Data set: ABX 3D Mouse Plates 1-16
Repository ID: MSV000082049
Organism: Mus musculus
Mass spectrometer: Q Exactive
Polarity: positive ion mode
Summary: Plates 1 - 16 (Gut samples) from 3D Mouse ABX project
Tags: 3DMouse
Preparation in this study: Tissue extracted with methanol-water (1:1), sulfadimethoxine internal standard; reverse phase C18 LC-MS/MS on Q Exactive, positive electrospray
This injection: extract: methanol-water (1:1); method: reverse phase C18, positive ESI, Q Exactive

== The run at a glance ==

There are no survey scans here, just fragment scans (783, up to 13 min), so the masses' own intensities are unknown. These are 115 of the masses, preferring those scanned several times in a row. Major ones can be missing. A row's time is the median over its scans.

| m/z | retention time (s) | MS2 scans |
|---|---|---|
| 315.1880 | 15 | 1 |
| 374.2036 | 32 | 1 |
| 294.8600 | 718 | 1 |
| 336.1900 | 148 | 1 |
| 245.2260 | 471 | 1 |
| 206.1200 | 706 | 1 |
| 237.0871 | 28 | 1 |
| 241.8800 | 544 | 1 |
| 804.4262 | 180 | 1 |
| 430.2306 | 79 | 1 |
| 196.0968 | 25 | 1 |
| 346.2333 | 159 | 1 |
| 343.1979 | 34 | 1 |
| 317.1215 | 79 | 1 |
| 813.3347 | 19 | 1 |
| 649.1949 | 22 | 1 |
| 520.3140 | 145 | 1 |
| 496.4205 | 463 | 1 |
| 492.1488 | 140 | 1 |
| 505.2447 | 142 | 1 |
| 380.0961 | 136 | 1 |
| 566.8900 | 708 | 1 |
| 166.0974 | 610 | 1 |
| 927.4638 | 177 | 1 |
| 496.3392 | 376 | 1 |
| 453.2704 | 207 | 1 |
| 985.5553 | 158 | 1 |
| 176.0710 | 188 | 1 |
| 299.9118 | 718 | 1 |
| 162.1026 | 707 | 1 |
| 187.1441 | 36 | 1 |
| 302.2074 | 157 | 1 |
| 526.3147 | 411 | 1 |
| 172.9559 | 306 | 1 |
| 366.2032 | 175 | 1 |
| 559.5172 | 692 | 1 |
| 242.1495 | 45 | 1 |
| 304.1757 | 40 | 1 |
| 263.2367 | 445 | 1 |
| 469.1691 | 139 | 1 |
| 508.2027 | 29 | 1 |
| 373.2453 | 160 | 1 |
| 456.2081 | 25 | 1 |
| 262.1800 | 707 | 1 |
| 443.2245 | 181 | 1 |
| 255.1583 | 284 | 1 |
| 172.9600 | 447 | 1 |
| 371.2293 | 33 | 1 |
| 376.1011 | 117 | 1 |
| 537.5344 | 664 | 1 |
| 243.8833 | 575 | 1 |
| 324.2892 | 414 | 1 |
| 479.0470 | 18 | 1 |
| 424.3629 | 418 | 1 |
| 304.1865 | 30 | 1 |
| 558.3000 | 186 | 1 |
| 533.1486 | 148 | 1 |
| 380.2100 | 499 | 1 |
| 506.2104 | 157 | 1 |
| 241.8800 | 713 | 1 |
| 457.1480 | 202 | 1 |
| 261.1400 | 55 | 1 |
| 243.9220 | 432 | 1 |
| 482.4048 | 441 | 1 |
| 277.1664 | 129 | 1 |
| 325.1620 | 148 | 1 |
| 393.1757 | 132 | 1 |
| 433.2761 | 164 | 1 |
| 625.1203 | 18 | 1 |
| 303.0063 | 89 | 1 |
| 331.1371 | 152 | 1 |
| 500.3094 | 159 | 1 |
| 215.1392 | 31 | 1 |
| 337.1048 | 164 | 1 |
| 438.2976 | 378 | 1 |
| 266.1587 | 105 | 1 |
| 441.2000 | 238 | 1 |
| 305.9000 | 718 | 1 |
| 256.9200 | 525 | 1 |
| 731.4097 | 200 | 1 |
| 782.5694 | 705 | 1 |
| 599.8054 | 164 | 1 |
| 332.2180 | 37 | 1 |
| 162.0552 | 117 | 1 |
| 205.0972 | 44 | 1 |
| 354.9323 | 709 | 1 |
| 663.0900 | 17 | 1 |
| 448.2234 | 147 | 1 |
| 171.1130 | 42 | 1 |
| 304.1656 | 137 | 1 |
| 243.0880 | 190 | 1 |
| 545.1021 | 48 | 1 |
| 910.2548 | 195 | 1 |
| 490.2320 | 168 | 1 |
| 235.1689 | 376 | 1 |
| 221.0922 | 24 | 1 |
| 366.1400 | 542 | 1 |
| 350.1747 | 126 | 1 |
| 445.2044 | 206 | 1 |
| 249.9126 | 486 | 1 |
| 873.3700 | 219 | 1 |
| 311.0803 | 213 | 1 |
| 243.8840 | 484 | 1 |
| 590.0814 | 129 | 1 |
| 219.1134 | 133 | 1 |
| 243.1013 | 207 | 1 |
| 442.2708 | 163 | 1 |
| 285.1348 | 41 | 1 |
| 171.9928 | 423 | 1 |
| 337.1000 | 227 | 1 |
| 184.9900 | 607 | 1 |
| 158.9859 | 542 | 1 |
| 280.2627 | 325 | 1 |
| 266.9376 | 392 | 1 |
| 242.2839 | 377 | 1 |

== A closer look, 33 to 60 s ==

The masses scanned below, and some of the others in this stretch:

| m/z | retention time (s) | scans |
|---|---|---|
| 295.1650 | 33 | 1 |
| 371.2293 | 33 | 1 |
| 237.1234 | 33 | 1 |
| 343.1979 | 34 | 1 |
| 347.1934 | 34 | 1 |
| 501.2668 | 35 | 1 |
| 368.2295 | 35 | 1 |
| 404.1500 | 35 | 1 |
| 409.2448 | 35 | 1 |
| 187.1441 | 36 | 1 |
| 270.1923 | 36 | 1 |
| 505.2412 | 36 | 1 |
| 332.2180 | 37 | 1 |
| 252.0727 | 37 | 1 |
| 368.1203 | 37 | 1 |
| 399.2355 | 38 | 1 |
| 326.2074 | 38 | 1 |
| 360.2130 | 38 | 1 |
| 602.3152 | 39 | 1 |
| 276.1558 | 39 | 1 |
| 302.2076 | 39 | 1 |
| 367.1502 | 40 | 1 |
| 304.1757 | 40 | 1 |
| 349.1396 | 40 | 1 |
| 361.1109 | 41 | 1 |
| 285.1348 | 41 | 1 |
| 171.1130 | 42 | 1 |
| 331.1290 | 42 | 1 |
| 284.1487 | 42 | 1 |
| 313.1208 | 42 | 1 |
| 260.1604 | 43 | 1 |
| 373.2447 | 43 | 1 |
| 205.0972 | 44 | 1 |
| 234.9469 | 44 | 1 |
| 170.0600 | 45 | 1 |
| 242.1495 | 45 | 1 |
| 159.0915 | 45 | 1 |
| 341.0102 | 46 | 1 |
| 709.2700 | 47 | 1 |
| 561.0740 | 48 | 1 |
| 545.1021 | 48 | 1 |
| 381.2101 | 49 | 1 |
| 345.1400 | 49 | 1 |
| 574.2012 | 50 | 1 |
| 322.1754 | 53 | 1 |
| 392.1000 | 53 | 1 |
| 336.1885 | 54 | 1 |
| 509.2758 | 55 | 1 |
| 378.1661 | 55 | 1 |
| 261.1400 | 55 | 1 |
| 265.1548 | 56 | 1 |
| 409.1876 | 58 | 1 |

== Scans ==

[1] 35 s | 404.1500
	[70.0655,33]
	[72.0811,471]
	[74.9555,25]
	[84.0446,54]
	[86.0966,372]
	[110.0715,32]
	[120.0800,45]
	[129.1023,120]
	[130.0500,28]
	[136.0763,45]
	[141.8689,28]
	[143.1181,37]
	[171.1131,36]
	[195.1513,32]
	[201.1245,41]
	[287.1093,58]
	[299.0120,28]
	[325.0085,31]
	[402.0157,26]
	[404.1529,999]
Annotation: Low-mass fragments fit 171.1131 C8H15N2O2+, 143.1181 C7H15N2O+, 136.0763 C8H10NO+, 130.0500 C5H8NO3+, 86.0966 C5H12N+, 84.0446 C4H6NO+, 72.0811 C4H10N+, 70.0655 C4H8N+. Commonly read as 86.0966 (leucine or isoleucine immonium), though other structures fit.

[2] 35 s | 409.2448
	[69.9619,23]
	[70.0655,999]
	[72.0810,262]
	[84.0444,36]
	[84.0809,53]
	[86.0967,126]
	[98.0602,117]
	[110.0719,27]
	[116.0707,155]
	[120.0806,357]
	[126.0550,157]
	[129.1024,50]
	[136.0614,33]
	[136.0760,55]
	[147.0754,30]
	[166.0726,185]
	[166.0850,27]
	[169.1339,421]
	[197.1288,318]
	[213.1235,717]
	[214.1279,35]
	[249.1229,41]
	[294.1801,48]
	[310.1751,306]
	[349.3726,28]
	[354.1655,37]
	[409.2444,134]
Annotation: Likely formula C20H32N4O5 ([M+H]+, ion C20H33N4O5+). Class: Polypeptides.
Assigned peaks: m/z 70.0655 C4H8N+; m/z 72.0810 C4H10N+; m/z 84.0809 C5H10N+; m/z 86.0967 C5H12N+; m/z 98.0602 C5H8NO+; m/z 116.0707 C5H10NO2+; m/z 120.0806 C8H10N+; m/z 126.0550 C6H8NO2+; m/z 129.1024 C6H13N2O+; m/z 136.0760 C8H10NO+; m/z 169.1339 C9H17N2O+; m/z 197.1288 C10H17N2O2+; m/z 213.1235 C10H17N2O3+ (C10H16N2O2 lost); m/z 249.1229 C13H17N2O3+ (C7H16N2O2 lost); m/z 294.1801 C15H24N3O3+ (C5H9NO2 lost); m/z 310.1751 C15H24N3O4+ (C5H9NO lost); m/z 409.2444 C20H33N4O5+ precursor
Ranked candidates for C20H32N4O5 [M+H]+: CC(C)C(N)C(=O)N1CCCC1C(=O)N1CCCC1C(=O)N1CCCC1C(=O)O (in silico) 0.22; not listed 0.78

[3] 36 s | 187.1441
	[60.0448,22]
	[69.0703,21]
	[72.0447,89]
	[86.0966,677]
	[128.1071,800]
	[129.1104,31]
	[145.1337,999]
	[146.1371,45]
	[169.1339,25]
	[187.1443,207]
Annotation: Putatively N-(5-acetamidopentyl)acetamide (C9H18N2O2, [M+H]+): CC(=O)NCCCCCNC(C)=O. Compound class: Organic acids and derivatives / Carboxylic acids and derivatives.
Assigned peaks: m/z 60.0448 C2H6NO+ (C7H13NO lost); m/z 69.0703 C5H9+ (C4H10N2O2 lost); m/z 72.0447 C3H6NO+ (C6H13NO lost); m/z 86.0966 C5H12N+ (C4H7NO2 lost); m/z 128.1071 C7H14NO+ from *CCCCCNC(C)=O; m/z 145.1337 C7H17N2O+ (C2H2O lost); m/z 169.1339 C9H17N2O+ (H2O lost); m/z 187.1443 C9H19N2O2+ precursor

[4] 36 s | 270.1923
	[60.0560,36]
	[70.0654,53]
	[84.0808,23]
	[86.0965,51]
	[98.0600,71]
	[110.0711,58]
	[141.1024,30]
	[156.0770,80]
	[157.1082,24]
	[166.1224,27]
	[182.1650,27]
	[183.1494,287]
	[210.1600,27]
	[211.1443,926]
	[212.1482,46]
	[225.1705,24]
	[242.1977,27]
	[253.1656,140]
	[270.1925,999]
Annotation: Likely formula C12H23N5O2 ([M+H]+, ion C12H24N5O2+). Class: Carboxylic acids and derivatives.
Assigned peaks: m/z 70.0654 C4H8N+; m/z 86.0965 C5H12N+ (C7H12N4O2 lost); m/z 98.0600 C5H8NO+ (C7H16N4O lost); m/z 110.0711 C5H8N3+ (C7H16N2O2 lost); m/z 156.0770 C6H10N3O2+ (C6H14N2 lost); m/z 183.1494 C10H19N2O+ (C2H5N3O lost); m/z 211.1443 C11H19N2O2+ (CH5N3 lost); m/z 253.1656 C12H21N4O2+ (NH3 lost); m/z 270.1925 C12H24N5O2+ precursor
Ranked candidates for C12H23N5O2 [M+H]+: cyclo(L-Leu-Arg), CC(C)CC1NC(=O)C(CCCNC(=N)N)NC1=O 0.44; CCC(C)C1NC(=O)C(CCCNC(=N)N)NC1=O (in silico) 0.07; not listed 0.49

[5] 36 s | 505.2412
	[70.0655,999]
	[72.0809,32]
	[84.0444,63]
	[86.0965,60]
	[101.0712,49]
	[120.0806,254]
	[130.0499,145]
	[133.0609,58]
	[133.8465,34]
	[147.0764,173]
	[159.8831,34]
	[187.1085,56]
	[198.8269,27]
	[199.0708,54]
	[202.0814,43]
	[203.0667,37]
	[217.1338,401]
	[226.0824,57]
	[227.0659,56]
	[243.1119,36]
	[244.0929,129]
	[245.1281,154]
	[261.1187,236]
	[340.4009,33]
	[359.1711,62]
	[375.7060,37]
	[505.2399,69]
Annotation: Likely formula C23H32N6O7 ([M+H]+, ion C23H33N6O7+). Class: Polypeptides.
Assigned peaks: m/z 70.0655 C4H8N+; m/z 84.0444 C4H6NO+; m/z 86.0965 C5H12N+; m/z 101.0712 C4H9N2O+; m/z 120.0806 C8H10N+; m/z 130.0499 C5H8NO3+; m/z 133.0609 C4H9N2O3+; m/z 147.0764 C5H11N2O3+; m/z 187.1085 C8H15N2O3+; m/z 199.0708 C8H11N2O4+; m/z 217.1338 C13H17N2O+; m/z 226.0824 C9H12N3O4+; m/z 227.0659 C9H11N2O5+; m/z 244.0929 C9H14N3O5+; m/z 245.1281 C14H17N2O2+; m/z 261.1187 C9H17N4O5+; m/z 359.1711 C18H23N4O4+ (C5H10N2O3 lost); m/z 505.2399 C23H33N6O7+ precursor
Ranked candidates for C23H32N6O7 [M+H]+: NC(=O)CCC(NC(=O)C(CC(N)=O)NC(=O)C(Cc1ccccc1)NC(=O)C1CCCN1)C(=O)O (in silico) 0.22; not listed 0.78

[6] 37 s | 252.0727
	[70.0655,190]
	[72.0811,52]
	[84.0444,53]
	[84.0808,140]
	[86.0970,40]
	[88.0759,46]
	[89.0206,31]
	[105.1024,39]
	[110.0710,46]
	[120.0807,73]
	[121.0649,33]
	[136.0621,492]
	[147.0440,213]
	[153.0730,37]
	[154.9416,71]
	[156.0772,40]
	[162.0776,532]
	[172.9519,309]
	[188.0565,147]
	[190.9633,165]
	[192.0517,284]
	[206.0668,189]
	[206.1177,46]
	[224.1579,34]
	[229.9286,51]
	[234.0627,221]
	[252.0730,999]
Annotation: Likely formula C9H9N5O4 ([M+H]+, ion C9H10N5O4+). Class: Carboxylic acids and derivatives.
Assigned peaks: m/z 84.0444 C4H6NO+ (C5H4N4O3 lost); m/z 110.0710 C5H8N3+ (C4H2N2O4 lost); m/z 136.0621 C5H6N5+ (C4H4O4 lost); m/z 156.0772 C6H10N3O2+ (C3N2O2 lost); m/z 162.0776 C7H8N5+ (C2H2O4 lost); m/z 188.0565 C8H6N5O+ (CH2O2 + H2O lost); m/z 192.0517 C7H6N5O2+ (C2H4O2 lost); m/z 206.0668 C8H8N5O2+ (CH2O2 lost); m/z 234.0627 C9H8N5O3+ (H2O lost); m/z 252.0730 C9H10N5O4+ precursor
Ranked candidates for C9H9N5O4 [M+H]+: 2-(9H-purin-6-ylamino)butanedioic acid, O=C(O)CC(Nc1ncnc2[nH]cnc12)C(=O)O 0.49; O=C(O)CC(N=c1ncnc2[nH][nH]cc1-2)C(=O)O (in silico) 0.04; not listed 0.47

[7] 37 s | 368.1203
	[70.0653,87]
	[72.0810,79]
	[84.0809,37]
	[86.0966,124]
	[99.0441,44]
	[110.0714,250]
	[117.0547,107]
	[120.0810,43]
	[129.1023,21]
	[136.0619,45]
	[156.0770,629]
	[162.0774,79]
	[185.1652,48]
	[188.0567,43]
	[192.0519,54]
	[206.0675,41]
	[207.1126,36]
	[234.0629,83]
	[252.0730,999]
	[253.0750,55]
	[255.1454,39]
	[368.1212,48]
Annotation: Likely formula C14H17N5O7 ([M+H]+, ion C14H18N5O7+).
Assigned peaks: m/z 70.0653 C4H8N+; m/z 72.0810 C4H10N+; m/z 86.0966 C5H12N+; m/z 99.0441 C5H7O2+; m/z 110.0714 C5H8N3+; m/z 117.0547 C5H9O3+; m/z 120.0810 C8H10N+; m/z 136.0619 C5H6N5+; m/z 156.0770 C6H10N3O2+; m/z 162.0774 C7H8N5+; m/z 188.0567 C8H6N5O+ (C6H12O6 lost); m/z 192.0519 C7H6N5O2+ (C7H12O5 lost); m/z 206.0675 C8H8N5O2+ (C6H10O5 lost); m/z 234.0629 C9H8N5O3+ (C5H10O4 lost); m/z 252.0730 C9H10N5O4+ (C5H8O3 lost); m/z 368.1212 C14H18N5O7+ precursor
Ranked candidates for C14H17N5O7 [M+H]+: O=C(O)CC(Nc1ncnc2c1ncn2C1CC(O)C(CO)O1)C(=O)O (in silico) 0.22; not listed 0.78

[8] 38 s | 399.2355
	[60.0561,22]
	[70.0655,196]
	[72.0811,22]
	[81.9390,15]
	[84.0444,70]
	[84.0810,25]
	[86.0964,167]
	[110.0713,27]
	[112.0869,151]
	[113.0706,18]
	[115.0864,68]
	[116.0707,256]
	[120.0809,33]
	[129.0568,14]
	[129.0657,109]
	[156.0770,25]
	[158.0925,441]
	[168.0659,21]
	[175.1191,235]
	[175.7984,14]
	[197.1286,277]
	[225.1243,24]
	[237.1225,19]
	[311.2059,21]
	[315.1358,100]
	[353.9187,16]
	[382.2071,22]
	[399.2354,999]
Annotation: Likely formula C17H30N6O5 ([M+H]+, ion C17H31N6O5+). Class: Polypeptides.
Assigned peaks: m/z 70.0655 C4H8N+; m/z 72.0811 C4H10N+; m/z 84.0444 C4H6NO+; m/z 84.0810 C5H10N+; m/z 86.0964 C5H12N+; m/z 110.0713 C5H8N3+; m/z 112.0869 C5H10N3+; m/z 113.0706 C5H9N2O+; m/z 115.0864 C5H11N2O+; m/z 116.0707 C5H10NO2+; m/z 120.0809 C8H10N+; m/z 129.0657 C5H9N2O2+; m/z 156.0770 C6H10N3O2+; m/z 158.0925 C6H12N3O2+; m/z 168.0659 C8H10NO3+; m/z 175.1191 C6H15N4O2+; m/z 197.1286 C10H17N2O2+; m/z 225.1243 C11H17N2O3+ (C6H14N4O2 lost); m/z 382.2071 C17H28N5O5+ (NH3 lost); m/z 399.2354 C17H31N6O5+ precursor
Ranked candidates for C17H30N6O5 [M+H]+: CC(C)CC(NC(=O)C1CCC(=O)N1)C(=O)NC(CCCN=C(N)N)C(=O)O 0.45; Pyroglutamylisoleucylarginine, CCC(C)C(NC(=O)C1CCC(=O)N1)C(=O)NC(CCCN=C(N)N)C(=O)O 0.12; not listed 0.43

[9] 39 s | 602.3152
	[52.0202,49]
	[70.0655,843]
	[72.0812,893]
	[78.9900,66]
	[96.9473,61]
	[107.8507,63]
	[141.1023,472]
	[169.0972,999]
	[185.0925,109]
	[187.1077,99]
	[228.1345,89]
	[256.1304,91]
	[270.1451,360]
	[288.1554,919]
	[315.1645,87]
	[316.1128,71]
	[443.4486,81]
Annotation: Likely formula C25H43N7O10 ([M+H]+, ion C25H44N7O10+). Class: Polypeptides.
Assigned peaks: m/z 70.0655 C4H8N+; m/z 72.0812 C4H10N+; m/z 141.1023 C7H13N2O+; m/z 169.0972 C8H13N2O2+; m/z 185.0925 C8H13N2O3+; m/z 187.1077 C8H15N2O3+; m/z 228.1345 C10H18N3O3+; m/z 315.1645 C12H27O9+

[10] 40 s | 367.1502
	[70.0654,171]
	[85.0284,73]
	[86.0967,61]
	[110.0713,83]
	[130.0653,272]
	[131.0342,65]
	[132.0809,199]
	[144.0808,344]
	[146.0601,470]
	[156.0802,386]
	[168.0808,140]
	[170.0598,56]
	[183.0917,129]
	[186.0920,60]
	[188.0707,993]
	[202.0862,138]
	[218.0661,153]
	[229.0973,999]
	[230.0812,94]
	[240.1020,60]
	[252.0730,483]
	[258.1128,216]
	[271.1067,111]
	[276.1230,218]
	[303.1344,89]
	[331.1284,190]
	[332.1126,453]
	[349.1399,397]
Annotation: [M+H]+ of C17H22N2O7. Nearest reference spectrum 1-beta-D-Glucopyranosyl-L-tryptophan, NC(Cc1cn(C2OC(CO)C(O)C(O)C2O)c2ccccc12)C(=O)O; the fit is partial, so an isomer is as likely. (Nucleoside and nucleotide analogues).
Assigned peaks: m/z 85.0284 C4H5O2+; m/z 130.0653 C9H8N+; m/z 132.0809 C9H10N+; m/z 144.0808 C10H10N+; m/z 146.0601 C9H8NO+; m/z 156.0802 C11H10N+; m/z 168.0808 C12H10N+ (C5H13NO7 lost); m/z 170.0598 C11H8NO+ (C6H15NO6 lost); m/z 183.0917 C12H11N2+ (C5H12O7 lost); m/z 186.0920 C12H12NO+ (C5H11NO6 lost); m/z 188.0707 C11H10NO2+ (C6H13NO5 lost); m/z 202.0862 C12H12NO2+ (C5H11NO5 lost); m/z 218.0661 C8H12NO6+ (C9H11NO lost); m/z 229.0973 C13H13N2O2+ (C4H10O5 lost); m/z 230.0812 C13H12NO3+ (C4H11NO4 lost); m/z 240.1020 C15H14NO2+; m/z 258.1128 C15H16NO3+ (C2H7NO4 lost); m/z 276.1230 C15H18NO4+ (C2H5NO3 lost); m/z 303.1344 C16H19N2O4+ (CH2O2 + H2O lost); m/z 332.1126 C17H18NO6+ (H2O + NH3 lost)

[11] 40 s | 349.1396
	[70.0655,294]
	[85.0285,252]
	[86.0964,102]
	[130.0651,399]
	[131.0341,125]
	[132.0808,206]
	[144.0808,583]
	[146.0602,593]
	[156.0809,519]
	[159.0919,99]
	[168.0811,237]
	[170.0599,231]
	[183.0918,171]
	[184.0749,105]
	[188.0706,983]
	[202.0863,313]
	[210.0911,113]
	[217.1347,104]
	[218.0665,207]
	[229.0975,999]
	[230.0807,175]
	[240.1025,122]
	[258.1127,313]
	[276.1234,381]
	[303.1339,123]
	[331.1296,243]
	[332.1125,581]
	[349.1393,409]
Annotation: Elutes with scan 10, and together they fit one molecule, C17H22N2O7, as [M+H]+ there and [M+H-H2O]+ here. That would make the ion C17H21N2O6+.
Assigned peaks: m/z 70.0655 C4H8N+; m/z 85.0285 C4H5O2+; m/z 86.0964 C5H12N+; m/z 130.0651 C9H8N+; m/z 131.0341 C5H7O4+; m/z 132.0808 C9H10N+; m/z 144.0808 C10H10N+; m/z 146.0602 C9H8NO+; m/z 156.0809 C11H10N+ (C6H11NO6 lost); m/z 159.0919 C10H11N2+ (C7H10O6 lost); m/z 168.0811 C12H10N+ (C5H11NO6 lost); m/z 170.0599 C11H8NO+ (C6H13NO5 lost); m/z 183.0918 C12H11N2+ (C5H10O6 lost); m/z 184.0749 C12H10NO+ (C5H11NO5 lost); m/z 188.0706 C11H10NO2+ (C6H11NO4 lost); m/z 202.0863 C12H12NO2+ (C5H9NO4 lost); m/z 210.0911 C14H12NO+ (C3H9NO5 lost); m/z 217.1347 C13H17N2O+ (C4H4O5 lost); m/z 218.0665 C8H12NO6+ (C9H9N lost); m/z 229.0975 C13H13N2O2+ (C4H8O4 lost); m/z 230.0807 C13H12NO3+ (C4H9NO3 lost); m/z 240.1025 C15H14NO2+ (C2H7NO4 lost); m/z 258.1127 C15H16NO3+ (C2H5NO3 lost); m/z 276.1234 C15H18NO4+ (C2H3NO2 lost); m/z 303.1339 C16H19N2O4+ (CH2O2 lost); m/z 331.1296 C17H19N2O5+ (H2O lost); m/z 332.1125 C17H18NO6+ (NH3 lost); m/z 349.1393 C17H21N2O6+ precursor

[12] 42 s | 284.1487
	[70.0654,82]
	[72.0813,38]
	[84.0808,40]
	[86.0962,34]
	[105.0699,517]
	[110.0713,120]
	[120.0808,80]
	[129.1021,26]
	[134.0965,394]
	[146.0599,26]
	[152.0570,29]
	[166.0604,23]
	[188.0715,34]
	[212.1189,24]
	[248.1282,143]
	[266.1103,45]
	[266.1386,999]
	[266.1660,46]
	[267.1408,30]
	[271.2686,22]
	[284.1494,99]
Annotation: Likely formula C14H21NO5 ([M+H]+, ion C14H22NO5+).
Assigned peaks: m/z 70.0654 C4H8N+; m/z 105.0699 C8H9+ (C6H13NO5 lost); m/z 120.0808 C8H10N+ (C6H12O5 lost); m/z 134.0965 C9H12N+ (C5H10O5 lost); m/z 248.1282 C14H18NO3+ (2 H2O lost); m/z 266.1386 C14H20NO4+ (H2O lost); m/z 284.1494 C14H22NO5+ precursor

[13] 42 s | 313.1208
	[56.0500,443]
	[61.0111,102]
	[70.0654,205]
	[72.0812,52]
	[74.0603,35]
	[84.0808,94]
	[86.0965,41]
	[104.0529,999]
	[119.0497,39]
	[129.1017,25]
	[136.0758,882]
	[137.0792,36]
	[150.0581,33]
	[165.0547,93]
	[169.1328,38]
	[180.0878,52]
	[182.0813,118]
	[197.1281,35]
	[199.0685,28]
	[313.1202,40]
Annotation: [M+H]+ of C14H20N2O4S; probably Methionyl-tyrosine, CSCCC(N)C(=O)NC(Cc1ccc(O)cc1)C(=O)O or a near isomer. Class: Carboxylic acids and derivatives.
Assigned peaks: m/z 56.0500 C3H6N+; m/z 61.0111 C2H5S+; m/z 70.0654 C4H8N+; m/z 72.0812 C4H10N+; m/z 84.0808 C5H10N+; m/z 86.0965 C5H12N+; m/z 104.0529 C4H10NS+; m/z 136.0758 C8H10NO+ (C6H11NO3S lost); m/z 165.0547 C9H9O3+ (C5H12N2OS lost); m/z 182.0813 C9H12NO3+ (C5H9NOS lost); m/z 313.1202 C14H21N2O4S+ precursor

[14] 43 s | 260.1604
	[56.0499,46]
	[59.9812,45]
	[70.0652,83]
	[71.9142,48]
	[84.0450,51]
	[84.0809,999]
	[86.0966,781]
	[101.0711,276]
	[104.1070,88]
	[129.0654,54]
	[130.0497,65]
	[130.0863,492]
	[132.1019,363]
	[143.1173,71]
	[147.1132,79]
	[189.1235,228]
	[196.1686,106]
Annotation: Likely formula C11H21N3O4 ([M+H]+, ion C11H22N3O4+).
Assigned peaks: m/z 56.0499 C3H6N+; m/z 70.0652 C4H8N+ (C7H14N2O4 lost); m/z 84.0450 C4H6NO+ (C7H16N2O3 lost); m/z 84.0809 C5H10N+ (C6H12N2O4 lost); m/z 86.0966 C5H12N+ (C6H10N2O4 lost); m/z 101.0711 C4H9N2O+ (C7H13NO3 lost); m/z 104.1070 C5H14NO+ (C6H8N2O3 lost); m/z 129.0654 C5H9N2O2+ (C6H13NO2 lost); m/z 130.0497 C5H8NO3+ (C6H14N2O lost); m/z 130.0863 C6H12NO2+ (C5H10N2O2 lost); m/z 132.1019 C6H14NO2+ (C5H8N2O2 lost); m/z 143.1173 C7H15N2O+ (C4H7NO3 lost); m/z 147.1132 C6H15N2O2+ (C5H7NO2 lost); m/z 189.1235 C8H17N2O3+ (C3H5NO lost)

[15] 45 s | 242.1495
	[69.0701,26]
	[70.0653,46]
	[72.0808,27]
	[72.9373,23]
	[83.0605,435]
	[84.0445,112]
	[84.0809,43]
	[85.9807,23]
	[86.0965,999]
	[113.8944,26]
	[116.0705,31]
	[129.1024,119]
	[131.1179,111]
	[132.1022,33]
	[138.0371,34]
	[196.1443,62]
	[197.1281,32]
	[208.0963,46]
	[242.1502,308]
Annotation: The ion is C11H20N3O3+. Class: Carboxylic acids and derivatives.
Assigned peaks: m/z 70.0653 C4H8N+ (C7H12N2O3 lost); m/z 83.0605 C4H7N2+ (C7H13NO3 lost); m/z 84.0445 C4H6NO+ (C7H14N2O2 lost); m/z 84.0809 C5H10N+ (C6H10N2O3 lost); m/z 86.0965 C5H12N+ (C6H8N2O3 lost); m/z 129.1024 C6H13N2O+ (C5H7NO2 lost); m/z 131.1179 C6H15N2O+ (C5H5NO2 lost); m/z 196.1443 C10H18N3O+ (CH2O2 lost); m/z 242.1502 C11H20N3O3+ precursor

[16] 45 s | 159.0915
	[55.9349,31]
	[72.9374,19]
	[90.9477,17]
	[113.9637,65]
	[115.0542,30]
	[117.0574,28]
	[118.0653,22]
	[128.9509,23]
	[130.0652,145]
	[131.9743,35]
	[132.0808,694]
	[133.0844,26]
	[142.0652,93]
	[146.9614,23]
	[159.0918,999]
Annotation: The ion is C10H11N2+.
Assigned peaks: m/z 115.0542 C9H7+ (CH4N2 lost); m/z 130.0652 C9H8N+ (CH3N lost); m/z 132.0808 C9H10N+ (HCN lost); m/z 142.0652 C10H8N+ (NH3 lost); m/z 159.0918 C10H11N2+ precursor

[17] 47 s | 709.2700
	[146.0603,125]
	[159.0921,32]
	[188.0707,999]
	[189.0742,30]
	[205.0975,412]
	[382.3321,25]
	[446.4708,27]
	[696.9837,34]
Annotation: Candidate ion formulas, none certain: C28H46N4O15P+ 0.17.

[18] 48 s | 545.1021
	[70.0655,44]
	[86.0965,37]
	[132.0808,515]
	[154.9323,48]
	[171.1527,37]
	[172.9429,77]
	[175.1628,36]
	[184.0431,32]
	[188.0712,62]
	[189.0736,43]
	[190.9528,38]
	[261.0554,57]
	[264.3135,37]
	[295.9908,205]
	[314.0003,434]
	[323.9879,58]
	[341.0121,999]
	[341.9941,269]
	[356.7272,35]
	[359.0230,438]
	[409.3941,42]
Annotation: Low-mass fragments fit 132.0808 C9H10N+. Candidate ion formulas, none certain: C14H28N4NaO13P2+ 0.24.

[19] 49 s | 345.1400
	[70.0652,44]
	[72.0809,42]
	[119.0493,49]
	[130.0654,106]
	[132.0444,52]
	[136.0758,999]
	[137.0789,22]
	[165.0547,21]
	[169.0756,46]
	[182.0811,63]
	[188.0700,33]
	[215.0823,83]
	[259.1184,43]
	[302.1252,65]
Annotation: Low-mass fragments fit 136.0758 C8H10NO+, 130.0654 C9H8N+. Commonly read as 136.0758 (tyrosine immonium), though other structures fit. Candidate ion formulas, none certain: C13H21N4O7+ 0.20.

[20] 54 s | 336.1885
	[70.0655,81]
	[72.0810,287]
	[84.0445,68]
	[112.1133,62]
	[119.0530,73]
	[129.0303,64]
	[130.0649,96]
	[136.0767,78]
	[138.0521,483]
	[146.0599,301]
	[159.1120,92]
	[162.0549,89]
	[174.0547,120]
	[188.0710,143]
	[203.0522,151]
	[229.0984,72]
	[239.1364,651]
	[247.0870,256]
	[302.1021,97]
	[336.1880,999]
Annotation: Likely formula C15H27N3O4 ([M+Na]+, ion C15H27N3NaO4+).
Assigned peaks: m/z 70.0655 C4H8N+; m/z 72.0810 C4H10N+; m/z 84.0445 C4H6NO+; m/z 130.0649 C9H8N+; m/z 136.0767 C8H10NO+; m/z 138.0521 C5H9NNaO2+ (C10H18N2O2 lost); m/z 146.0599 C9H8NO+; m/z 159.1120 C7H15N2O2+ (C8H12NNaO2 lost); m/z 162.0549 C9H8NO2+; m/z 174.0547 C10H8NO2+; m/z 239.1364 C10H20N2NaO3+ (C5H7NO lost); m/z 336.1880 C15H27N3NaO4+ precursor
Ranked candidates for C15H27N3O4 [M+Na]+: Val-Val-Pro, CC(C)C(N)C(=O)NC(C(=O)N1CCCC1C(=O)O)C(C)C 0.44; not listed 0.56

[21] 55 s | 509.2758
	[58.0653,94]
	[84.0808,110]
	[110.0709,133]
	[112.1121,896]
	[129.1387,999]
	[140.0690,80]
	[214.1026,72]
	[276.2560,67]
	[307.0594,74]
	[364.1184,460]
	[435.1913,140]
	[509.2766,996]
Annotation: Likely formula C28H36N4O5 ([M+H]+, ion C28H37N4O5+).
Assigned peaks: m/z 58.0653 C3H8N+; m/z 84.0808 C5H10N+; m/z 110.0709 C5H8N3+; m/z 112.1121 C7H14N+; m/z 129.1387 C7H17N2+; m/z 307.0594 C18H11O5+; m/z 364.1184 C21H18NO5+ (C7H19N3 lost); m/z 435.1913 C25H27N2O5+ (C3H10N2 lost); m/z 509.2766 C28H37N4O5+ precursor

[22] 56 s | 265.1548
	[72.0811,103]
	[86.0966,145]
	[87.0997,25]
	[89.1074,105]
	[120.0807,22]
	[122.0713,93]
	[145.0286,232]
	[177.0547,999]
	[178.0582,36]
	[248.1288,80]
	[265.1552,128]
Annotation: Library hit: Feruloylputrescine; C14H20N2O3; [M+H]+; C(CCCN)NC(=O)C=Cc1ccc(O)c(OC)c1.
Assigned peaks: m/z 72.0811 C4H10N+ from *CCCCN; m/z 89.1074 C4H13N2+ from *NCCCCN; m/z 145.0286 C9H5O2+; m/z 177.0547 C10H9O3+ feruloyl acylium; m/z 248.1288 C14H18NO3+ (NH3 lost); m/z 265.1552 C14H21N2O3+ precursor

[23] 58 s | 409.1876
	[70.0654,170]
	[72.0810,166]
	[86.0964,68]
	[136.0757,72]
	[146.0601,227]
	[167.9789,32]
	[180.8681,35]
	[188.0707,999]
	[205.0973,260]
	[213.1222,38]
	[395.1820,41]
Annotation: The ion is C22H25N4O4+.
Assigned peaks: m/z 70.0654 C4H8N+; m/z 72.0810 C4H10N+; m/z 86.0964 C5H12N+; m/z 136.0757 C8H10NO+; m/z 146.0601 C9H8NO+; m/z 188.0707 C11H10NO2+; m/z 205.0973 C11H13N2O2+

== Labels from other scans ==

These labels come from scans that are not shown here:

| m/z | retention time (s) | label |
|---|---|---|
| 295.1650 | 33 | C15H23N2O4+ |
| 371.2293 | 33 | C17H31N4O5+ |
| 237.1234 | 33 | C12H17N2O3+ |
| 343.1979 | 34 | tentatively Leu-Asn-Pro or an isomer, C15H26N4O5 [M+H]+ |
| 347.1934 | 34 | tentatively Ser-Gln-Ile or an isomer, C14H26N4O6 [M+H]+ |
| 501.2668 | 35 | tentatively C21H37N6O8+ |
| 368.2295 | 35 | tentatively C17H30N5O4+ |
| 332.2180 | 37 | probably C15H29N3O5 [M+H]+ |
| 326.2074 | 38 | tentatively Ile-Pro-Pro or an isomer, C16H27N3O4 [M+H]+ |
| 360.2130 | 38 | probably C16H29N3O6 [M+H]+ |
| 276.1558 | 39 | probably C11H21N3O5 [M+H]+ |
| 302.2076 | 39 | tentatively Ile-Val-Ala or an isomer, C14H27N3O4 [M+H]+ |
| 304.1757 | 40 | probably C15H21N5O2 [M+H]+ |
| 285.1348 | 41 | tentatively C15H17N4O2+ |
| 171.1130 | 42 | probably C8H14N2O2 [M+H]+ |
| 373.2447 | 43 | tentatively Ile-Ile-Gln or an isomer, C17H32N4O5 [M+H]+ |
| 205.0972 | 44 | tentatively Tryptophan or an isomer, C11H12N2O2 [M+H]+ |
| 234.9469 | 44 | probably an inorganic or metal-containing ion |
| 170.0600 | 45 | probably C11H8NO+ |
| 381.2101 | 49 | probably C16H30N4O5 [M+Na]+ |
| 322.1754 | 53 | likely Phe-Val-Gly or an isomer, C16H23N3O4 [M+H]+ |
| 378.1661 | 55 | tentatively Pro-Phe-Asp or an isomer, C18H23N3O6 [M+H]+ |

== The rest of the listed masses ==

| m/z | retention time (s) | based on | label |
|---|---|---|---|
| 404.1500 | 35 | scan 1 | unknown |
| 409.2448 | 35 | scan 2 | probably C20H32N4O5 [M+H]+ |
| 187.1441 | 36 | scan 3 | putatively N-(5-acetamidopentyl)acetamide, C9H18N2O2 [M+H]+ |
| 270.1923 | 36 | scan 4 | probably C12H23N5O2 [M+H]+ |
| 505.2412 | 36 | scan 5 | probably C23H32N6O7 [M+H]+ |
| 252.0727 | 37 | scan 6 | probably C9H9N5O4 [M+H]+ |
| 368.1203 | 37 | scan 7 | probably C14H17N5O7 [M+H]+ |
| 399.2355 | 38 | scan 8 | probably C17H30N6O5 [M+H]+ |
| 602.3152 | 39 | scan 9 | probably C25H43N7O10 [M+H]+ |
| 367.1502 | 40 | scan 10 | tentatively 1-beta-D-Glucopyranosyl-L-tryptophan or an isomer, C17H22N2O7 [M+H]+ |
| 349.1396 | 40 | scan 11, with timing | probably [M+H-H2O]+ of the molecule that gives 367.1502 (tentatively 1-beta-D-Glucopyranosyl-L-tryptophan or an isomer) |
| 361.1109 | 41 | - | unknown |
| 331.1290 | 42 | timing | probably [M+H-2H2O]+ of the molecule that gives 367.1502 (tentatively 1-beta-D-Glucopyranosyl-L-tryptophan or an isomer) |
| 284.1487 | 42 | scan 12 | probably C14H21NO5 [M+H]+ |
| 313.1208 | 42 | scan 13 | likely Methionyl-tyrosine or an isomer, C14H20N2O4S [M+H]+ |
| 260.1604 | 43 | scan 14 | probably C11H21N3O4 [M+H]+ |
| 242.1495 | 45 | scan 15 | C11H20N3O3+ |
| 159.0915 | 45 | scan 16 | C10H11N2+ |
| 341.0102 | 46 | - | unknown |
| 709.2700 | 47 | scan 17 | unknown |
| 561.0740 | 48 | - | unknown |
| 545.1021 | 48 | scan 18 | unknown |
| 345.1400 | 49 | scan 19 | unknown |
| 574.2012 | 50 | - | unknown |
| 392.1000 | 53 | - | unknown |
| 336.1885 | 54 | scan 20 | probably C15H27N3O4 [M+Na]+ |
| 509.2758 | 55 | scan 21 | probably C28H36N4O5 [M+H]+ |
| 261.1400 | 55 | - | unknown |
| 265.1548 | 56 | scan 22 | putatively Feruloylputrescine, C14H20N2O3 [M+H]+ |
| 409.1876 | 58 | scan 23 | C22H25N4O4+ |

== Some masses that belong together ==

- At 40 s, 3 masses probably come from one molecule, tentatively 1-beta-D-Glucopyranosyl-L-tryptophan or an isomer (C17H22N2O7): 367.1502 [M+H]+, 349.1396 [M+H-H2O]+ and 331.1290 [M+H-2H2O]+.